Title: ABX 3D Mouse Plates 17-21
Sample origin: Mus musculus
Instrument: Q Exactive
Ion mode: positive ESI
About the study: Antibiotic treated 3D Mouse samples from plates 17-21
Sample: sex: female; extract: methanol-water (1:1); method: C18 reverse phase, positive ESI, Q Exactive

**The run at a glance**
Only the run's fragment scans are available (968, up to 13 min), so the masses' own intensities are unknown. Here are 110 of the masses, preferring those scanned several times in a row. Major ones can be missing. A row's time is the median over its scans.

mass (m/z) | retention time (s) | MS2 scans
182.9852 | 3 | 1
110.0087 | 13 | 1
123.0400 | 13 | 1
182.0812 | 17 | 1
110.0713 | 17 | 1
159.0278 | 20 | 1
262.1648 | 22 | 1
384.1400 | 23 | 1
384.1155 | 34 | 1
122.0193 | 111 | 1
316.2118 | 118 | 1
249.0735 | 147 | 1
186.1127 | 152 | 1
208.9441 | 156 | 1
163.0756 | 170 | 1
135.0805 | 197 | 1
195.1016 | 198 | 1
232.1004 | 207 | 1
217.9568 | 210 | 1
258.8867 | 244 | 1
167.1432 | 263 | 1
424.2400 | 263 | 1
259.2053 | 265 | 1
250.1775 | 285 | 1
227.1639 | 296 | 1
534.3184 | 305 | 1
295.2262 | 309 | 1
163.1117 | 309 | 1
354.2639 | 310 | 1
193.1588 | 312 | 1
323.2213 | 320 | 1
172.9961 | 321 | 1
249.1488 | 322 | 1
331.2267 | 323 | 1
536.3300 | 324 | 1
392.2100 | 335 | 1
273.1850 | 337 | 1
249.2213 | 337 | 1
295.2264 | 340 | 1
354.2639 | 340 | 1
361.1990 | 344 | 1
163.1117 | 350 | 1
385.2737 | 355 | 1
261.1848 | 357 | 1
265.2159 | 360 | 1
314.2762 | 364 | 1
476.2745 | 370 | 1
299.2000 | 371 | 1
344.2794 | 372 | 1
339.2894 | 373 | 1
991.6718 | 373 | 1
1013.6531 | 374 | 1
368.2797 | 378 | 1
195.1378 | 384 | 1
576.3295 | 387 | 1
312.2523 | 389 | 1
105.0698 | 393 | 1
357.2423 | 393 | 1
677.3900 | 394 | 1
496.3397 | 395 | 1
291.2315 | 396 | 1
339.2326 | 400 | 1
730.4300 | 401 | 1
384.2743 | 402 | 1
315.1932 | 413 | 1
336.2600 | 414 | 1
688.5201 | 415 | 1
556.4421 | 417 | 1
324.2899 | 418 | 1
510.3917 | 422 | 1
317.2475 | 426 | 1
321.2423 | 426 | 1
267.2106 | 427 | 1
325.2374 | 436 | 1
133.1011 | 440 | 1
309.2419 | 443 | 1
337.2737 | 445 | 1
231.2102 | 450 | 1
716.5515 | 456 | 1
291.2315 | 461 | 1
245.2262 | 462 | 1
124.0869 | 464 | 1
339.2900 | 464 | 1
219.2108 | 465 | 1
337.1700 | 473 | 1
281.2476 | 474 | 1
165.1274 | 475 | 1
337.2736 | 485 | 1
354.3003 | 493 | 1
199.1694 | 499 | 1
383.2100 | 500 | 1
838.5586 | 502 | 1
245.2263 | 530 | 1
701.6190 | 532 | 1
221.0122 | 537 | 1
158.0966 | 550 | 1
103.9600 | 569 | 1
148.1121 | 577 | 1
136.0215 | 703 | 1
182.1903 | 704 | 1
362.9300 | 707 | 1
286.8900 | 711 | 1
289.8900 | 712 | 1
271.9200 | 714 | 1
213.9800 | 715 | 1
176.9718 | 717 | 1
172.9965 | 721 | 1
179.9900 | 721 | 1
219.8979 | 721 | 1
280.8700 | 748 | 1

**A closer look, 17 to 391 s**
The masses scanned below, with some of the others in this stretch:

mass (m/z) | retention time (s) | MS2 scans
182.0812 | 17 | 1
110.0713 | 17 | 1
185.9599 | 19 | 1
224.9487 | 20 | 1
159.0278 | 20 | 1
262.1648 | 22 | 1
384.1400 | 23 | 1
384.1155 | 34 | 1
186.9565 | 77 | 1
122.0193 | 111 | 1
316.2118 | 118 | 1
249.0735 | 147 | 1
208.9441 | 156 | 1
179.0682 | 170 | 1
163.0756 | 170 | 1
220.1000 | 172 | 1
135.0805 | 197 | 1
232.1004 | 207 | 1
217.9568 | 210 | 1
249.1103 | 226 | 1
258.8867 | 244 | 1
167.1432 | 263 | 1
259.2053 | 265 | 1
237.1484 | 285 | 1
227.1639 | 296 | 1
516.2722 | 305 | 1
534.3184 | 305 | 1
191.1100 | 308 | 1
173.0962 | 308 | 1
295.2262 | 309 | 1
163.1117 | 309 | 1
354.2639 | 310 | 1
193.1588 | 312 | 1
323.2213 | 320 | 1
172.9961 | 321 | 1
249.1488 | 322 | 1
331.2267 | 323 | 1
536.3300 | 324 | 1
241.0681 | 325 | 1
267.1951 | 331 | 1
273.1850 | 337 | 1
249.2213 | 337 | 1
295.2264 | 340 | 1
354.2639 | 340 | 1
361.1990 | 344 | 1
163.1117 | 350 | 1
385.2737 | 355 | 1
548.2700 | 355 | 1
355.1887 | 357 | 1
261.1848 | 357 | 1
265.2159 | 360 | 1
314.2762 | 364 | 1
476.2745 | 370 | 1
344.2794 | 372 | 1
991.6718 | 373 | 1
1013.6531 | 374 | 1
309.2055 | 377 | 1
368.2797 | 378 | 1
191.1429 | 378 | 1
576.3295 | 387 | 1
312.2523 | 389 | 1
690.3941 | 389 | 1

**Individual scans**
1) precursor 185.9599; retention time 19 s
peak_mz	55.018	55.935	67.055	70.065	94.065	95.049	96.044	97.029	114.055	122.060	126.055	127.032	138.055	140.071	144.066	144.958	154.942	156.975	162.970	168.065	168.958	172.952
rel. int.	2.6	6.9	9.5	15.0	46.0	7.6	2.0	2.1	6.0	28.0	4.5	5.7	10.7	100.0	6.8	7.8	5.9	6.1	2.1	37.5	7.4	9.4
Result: Formula: undetermined. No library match.

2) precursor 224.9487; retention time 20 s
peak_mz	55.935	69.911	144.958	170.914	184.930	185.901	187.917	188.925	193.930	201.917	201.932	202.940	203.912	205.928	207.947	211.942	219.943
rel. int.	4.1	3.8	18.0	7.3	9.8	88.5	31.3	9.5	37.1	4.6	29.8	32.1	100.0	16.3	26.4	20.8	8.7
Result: Reads as inorganic or metal-containing ion.

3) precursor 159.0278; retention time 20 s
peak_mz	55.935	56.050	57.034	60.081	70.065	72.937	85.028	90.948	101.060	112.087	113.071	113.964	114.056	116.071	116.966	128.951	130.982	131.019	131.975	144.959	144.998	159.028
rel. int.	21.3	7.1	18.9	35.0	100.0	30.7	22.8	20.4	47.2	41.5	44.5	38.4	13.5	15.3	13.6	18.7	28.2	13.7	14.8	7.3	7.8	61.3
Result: Reads as inorganic or metal-containing ion. A better scan would help confirm this.

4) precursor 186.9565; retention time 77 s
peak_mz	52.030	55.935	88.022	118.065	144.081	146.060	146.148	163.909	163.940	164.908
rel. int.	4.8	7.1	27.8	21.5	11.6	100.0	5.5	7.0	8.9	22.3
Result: Formula: undetermined. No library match.

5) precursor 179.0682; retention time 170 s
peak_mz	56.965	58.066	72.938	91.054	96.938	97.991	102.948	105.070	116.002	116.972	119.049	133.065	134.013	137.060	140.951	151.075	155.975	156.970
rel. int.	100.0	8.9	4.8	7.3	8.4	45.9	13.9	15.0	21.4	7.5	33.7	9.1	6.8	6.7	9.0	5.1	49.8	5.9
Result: By mass alone: 58.066 C3H8N+. Formula: undetermined. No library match.

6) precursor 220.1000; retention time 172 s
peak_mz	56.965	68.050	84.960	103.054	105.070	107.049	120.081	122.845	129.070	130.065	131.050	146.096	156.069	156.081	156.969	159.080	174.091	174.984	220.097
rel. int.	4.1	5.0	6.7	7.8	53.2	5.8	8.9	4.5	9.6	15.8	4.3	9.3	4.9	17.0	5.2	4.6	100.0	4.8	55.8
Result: Formula: undetermined. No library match.

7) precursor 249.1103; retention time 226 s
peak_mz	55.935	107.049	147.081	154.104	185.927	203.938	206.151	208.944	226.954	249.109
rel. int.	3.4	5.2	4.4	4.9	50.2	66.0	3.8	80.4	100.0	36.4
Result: Reads as inorganic or metal-containing ion.

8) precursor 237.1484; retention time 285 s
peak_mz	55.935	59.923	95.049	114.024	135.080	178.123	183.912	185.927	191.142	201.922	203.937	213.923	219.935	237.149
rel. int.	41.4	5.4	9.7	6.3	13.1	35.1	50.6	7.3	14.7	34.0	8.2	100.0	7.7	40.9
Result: Reads as inorganic or metal-containing ion.

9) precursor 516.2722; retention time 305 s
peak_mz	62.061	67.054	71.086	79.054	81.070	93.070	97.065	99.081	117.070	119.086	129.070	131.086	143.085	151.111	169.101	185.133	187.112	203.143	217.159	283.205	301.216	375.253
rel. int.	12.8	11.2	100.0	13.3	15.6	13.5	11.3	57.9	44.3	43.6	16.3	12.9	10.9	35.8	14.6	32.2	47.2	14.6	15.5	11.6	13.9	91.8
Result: A weak lead: LPE 20:5;O, C25H42NO8P, [M+H]+.
Peak formulas, by exact mass: 62.061 = C2H8NO+ | 67.054 = C5H7+ | 71.086 = C5H11+ | 79.054 = C6H7+ | 81.070 = C6H9+ | 93.070 = C7H9+ | 97.065 = C6H9O+ | 99.081 = C6H11O+ | 117.070 = C9H9+ | 119.086 = C9H11+ | 129.070 = C10H9+ | 131.086 = C10H11+ | 143.085 = C11H11+ | 151.111 = C10H15O+ | 169.101 = C13H13+ | 185.133 = C14H17+ | 187.112 = C13H15O+ | 203.143 = C14H19O+ | 217.159 = C15H21O+ | 283.205 = C20H27O+ | 301.216 = C20H29O2+ | 375.253 = C23H35O4+

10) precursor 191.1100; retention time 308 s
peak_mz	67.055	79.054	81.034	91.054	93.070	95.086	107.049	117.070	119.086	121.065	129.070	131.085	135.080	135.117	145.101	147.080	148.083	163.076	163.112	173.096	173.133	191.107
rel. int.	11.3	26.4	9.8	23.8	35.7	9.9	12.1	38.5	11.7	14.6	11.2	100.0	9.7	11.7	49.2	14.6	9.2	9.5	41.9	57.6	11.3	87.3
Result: Formula: undetermined. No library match.

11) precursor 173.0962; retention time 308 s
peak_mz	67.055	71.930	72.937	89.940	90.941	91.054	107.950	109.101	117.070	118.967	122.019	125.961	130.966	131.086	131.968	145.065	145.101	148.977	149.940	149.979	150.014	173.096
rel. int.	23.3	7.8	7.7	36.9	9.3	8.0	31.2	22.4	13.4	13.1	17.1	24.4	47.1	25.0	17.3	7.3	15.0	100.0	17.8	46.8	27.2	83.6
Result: Ion formula probably C12H13O+. Some main peaks are unassigned, so the spectrum may be mixed.

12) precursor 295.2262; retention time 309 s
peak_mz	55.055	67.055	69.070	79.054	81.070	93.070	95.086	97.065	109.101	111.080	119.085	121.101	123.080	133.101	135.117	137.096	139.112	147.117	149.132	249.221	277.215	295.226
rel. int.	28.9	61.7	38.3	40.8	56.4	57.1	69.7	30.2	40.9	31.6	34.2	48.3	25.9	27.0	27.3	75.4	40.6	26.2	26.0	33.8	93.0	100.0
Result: Ion formula C18H31O3+; adduct and structure open.
Peak formulas, by exact mass: 55.055 = C4H7+ | 67.055 = C5H7+ | 69.070 = C5H9+ | 79.054 = C6H7+ | 81.070 = C6H9+ | 93.070 = C7H9+ | 95.086 = C7H11+ | 97.065 = C6H9O+ | 109.101 = C8H13+ | 111.080 = C7H11O+ | 119.085 = C9H11+ | 121.101 = C9H13+ | 123.080 = C8H11O+ | 133.101 = C10H13+ | 135.117 = C10H15+ | 137.096 = C9H13O+ | 139.112 = C9H15O+ | 147.117 = C11H15+ | 149.132 = C11H17+ | 249.221 = C17H29O+ loss of CH2O2 | 295.226 = C18H31O3+ (precursor)

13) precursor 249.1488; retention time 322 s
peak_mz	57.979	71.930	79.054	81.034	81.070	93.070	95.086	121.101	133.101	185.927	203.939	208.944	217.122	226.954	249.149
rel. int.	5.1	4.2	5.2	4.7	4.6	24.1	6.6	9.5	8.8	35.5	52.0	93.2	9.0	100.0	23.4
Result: Ion formula probably C15H21O3+. A better scan would help confirm this. Some main peaks are unassigned, so the spectrum may be mixed.

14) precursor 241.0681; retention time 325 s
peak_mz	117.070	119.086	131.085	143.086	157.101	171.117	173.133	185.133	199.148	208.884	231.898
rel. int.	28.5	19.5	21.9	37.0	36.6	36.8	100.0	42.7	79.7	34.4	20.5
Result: Ion formula probably C9H14NaO6+. This spectrum alone may not be enough to confirm it. Some main peaks are unassigned, so the spectrum may be mixed.

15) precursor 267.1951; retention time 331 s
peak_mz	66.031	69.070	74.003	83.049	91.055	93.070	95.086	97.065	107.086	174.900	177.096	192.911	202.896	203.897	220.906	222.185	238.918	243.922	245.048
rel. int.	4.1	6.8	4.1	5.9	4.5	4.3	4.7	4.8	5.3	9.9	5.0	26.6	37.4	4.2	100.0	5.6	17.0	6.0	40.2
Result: Ion formula probably C16H27O3+. This ion alone may not settle the call. Some main peaks are unassigned, so the spectrum may be mixed.

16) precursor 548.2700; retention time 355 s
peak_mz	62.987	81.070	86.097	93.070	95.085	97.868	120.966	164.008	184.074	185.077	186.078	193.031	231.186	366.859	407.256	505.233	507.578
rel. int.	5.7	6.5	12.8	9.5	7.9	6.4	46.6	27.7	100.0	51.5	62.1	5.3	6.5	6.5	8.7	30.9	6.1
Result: By mass alone: 95.085 C7H11+, 93.070 C7H9+, 86.097 C5H12N+, 81.070 C6H9+. Formula: undetermined. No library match.

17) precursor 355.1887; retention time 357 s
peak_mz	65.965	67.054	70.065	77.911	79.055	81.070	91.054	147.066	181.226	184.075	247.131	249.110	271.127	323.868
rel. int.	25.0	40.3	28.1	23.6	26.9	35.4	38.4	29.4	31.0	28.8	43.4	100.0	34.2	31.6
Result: By mass alone: 91.054 C7H7+, 81.070 C6H9+, 79.055 C6H7+, 70.065 C4H8N+, 67.054 C5H7+. Often a marker: 91.054 (benzyl or tropylium), 70.065 (proline immonium); isomers are possible. Formula: undetermined. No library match.

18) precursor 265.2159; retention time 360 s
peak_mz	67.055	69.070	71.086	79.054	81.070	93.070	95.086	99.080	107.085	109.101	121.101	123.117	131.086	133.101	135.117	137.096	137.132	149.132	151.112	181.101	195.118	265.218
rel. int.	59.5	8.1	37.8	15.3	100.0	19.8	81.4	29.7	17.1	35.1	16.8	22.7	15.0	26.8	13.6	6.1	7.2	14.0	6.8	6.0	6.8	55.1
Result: [M+H-H2O]+ of FA 17:2;O, C17H30O3; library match, given at the level the spectrum supports. (fatty acid).
Peak formulas, by exact mass: 67.055 = C5H7+ | 69.070 = C5H9+ | 71.086 = C5H11+ | 79.054 = C6H7+ | 81.070 = C6H9+ | 93.070 = C7H9+ | 95.086 = C7H11+ | 99.080 = C6H11O+ | 107.085 = C8H11+ | 109.101 = C8H13+ | 121.101 = C9H13+ | 123.117 = C9H15+ | 131.086 = C10H11+ | 133.101 = C10H13+ | 135.117 = C10H15+ | 137.132 = C10H17+ | 149.132 = C11H17+ | 265.218 = C17H29O2+ (precursor)

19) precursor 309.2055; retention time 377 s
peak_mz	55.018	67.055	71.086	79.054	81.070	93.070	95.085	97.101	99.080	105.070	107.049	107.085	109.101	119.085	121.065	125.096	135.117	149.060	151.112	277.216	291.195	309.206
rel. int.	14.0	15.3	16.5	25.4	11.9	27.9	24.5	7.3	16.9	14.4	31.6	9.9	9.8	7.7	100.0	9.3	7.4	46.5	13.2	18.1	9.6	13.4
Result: Ion formula probably C18H29O4+. This ion alone may not settle the call.
Peak formulas, by exact mass: 55.018 = C3H3O+ | 67.055 = C5H7+ | 71.086 = C5H11+ | 79.054 = C6H7+ | 81.070 = C6H9+ | 93.070 = C7H9+ | 95.085 = C7H11+ | 97.101 = C7H13+ | 99.080 = C6H11O+ | 105.070 = C8H9+ | 107.049 = C7H7O+ | 107.085 = C8H11+ | 109.101 = C8H13+ | 119.085 = C9H11+ | 121.065 = C8H9O+ | 125.096 = C8H13O+ | 135.117 = C10H15+ | 149.060 = C9H9O2+ | 151.112 = C10H15O+ | 291.195 = C18H27O3+ loss of H2O | 309.206 = C18H29O4+ (precursor)

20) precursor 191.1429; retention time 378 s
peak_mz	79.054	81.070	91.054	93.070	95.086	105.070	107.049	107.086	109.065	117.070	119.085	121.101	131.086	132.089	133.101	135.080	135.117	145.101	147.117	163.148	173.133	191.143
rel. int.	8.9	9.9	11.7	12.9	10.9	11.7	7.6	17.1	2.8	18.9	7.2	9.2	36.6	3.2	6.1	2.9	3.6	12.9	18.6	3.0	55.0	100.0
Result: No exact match. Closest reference: b-Caryophyllene oxide, C=C1CCC2OC2(C)CCC2C1CC2(C)C ([M+H]+ 221.1900), shifted by -30.0470 (-C2H6). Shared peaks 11, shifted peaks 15. Ion C13H19O+, neutral C13H18O. The link is tentative.
Peak formulas, by exact mass: 79.054 = C6H7+ | 81.070 = C6H9+ | 91.054 = C7H7+ | 93.070 = C7H9+ loss of C6H10O | 95.086 = C7H11+ loss of C6H8O | 105.070 = C8H9+ loss of C5H10O | 107.049 = C7H7O+ loss of C6H12 | 107.086 = C8H11+ loss of C5H8O | 109.065 = C7H9O+ loss of C6H10 | 117.070 = C9H9+ loss of C4H10O | 119.085 = C9H11+ loss of C4H8O | 121.101 = C9H13+ loss of C4H6O | 131.086 = C10H11+ loss of C3H8O | 133.101 = C10H13+ loss of C3H6O | 135.080 = C9H11O+ loss of C4H8 | 135.117 = C10H15+ loss of C3H4O | 145.101 = C11H13+ loss of C2H6O | 147.117 = C11H15+ loss of C2H4O | 163.148 = C12H19+ loss of CO | 173.133 = C13H17+ loss of H2O | 191.143 = C13H19O+ (precursor)

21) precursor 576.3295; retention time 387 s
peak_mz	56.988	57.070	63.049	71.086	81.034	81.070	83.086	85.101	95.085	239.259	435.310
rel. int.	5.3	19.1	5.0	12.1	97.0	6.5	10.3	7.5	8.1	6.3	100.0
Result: Ion formula C28H51NO9P+; adduct and structure open. Class: Glycerophospholipids.
Peak formulas, by exact mass: 57.070 = C4H9+ | 71.086 = C5H11+ | 81.034 = C5H5O+ | 81.070 = C6H9+ | 83.086 = C6H11+ | 85.101 = C6H13+ | 95.085 = C7H11+ | 435.310 = C26H43O5+

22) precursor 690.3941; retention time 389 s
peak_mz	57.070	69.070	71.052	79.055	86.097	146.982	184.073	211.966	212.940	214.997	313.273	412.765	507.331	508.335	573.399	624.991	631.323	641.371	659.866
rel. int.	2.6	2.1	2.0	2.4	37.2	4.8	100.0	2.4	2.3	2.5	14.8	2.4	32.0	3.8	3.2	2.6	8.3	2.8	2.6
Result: Ion formula C32H62NNaO11P+; adduct and structure open. Class: Glycerophospholipids.
Peak formulas, by exact mass: 86.097 = C5H12N+ | 146.982 = C2H5NaO4P+ | 313.273 = C19H37O3+ | 631.323 = C29H53NaO11P+ loss of C3H9N

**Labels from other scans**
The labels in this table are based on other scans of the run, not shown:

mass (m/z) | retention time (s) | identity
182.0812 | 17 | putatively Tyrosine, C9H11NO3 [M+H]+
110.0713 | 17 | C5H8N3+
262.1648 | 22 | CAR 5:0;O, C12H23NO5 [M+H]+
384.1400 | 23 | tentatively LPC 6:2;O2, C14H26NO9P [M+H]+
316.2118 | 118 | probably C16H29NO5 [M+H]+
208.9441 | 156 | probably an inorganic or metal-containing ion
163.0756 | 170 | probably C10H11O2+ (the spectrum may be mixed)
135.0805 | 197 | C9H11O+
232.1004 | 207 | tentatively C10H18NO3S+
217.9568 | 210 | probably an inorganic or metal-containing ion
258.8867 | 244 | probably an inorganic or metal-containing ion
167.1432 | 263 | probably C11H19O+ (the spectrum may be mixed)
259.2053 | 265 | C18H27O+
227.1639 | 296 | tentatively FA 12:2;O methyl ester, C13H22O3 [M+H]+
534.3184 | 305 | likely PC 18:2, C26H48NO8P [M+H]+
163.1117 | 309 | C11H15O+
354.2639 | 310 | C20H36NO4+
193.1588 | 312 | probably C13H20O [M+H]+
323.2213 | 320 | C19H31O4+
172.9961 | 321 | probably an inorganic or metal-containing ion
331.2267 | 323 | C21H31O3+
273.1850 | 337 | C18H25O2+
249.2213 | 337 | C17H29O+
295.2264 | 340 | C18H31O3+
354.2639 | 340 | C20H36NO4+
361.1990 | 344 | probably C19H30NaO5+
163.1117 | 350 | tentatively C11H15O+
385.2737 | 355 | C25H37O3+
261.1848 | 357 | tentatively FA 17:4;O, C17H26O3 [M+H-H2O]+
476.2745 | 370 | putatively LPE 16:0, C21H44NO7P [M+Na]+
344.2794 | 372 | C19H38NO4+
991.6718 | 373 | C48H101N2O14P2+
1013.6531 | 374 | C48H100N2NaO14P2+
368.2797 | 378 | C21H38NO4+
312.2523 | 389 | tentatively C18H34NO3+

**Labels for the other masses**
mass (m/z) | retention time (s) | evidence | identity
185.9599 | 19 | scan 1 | unlabelled
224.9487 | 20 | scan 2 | probably an inorganic or metal-containing ion
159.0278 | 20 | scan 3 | probably an inorganic or metal-containing ion
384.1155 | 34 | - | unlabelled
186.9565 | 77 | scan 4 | unlabelled
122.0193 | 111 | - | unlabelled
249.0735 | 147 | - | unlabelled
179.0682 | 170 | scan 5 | unlabelled
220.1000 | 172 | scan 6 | unlabelled
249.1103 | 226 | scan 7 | probably an inorganic or metal-containing ion
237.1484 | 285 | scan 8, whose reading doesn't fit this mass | unlabelled
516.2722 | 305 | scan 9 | tentatively LPE 20:5;O, C25H42NO8P [M+H]+
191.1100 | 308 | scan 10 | unlabelled
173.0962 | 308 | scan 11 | tentatively C12H13O+ (the spectrum may be mixed)
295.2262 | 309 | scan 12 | C18H31O3+
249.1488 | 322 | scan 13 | tentatively C15H21O3+ (the spectrum may be mixed)
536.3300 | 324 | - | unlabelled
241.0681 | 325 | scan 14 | tentatively C9H14NaO6+ (the spectrum may be mixed)
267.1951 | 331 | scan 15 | tentatively C16H27O3+ (the spectrum may be mixed)
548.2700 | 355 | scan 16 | unlabelled
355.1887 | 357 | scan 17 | unlabelled
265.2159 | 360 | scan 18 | putatively FA 17:2;O, C17H30O3 [M+H-H2O]+
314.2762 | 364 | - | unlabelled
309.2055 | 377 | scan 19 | tentatively C18H29O4+
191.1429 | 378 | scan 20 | probably C13H18O [M+H]+
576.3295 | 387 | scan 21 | C28H51NO9P+
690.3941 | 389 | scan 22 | C32H62NNaO11P+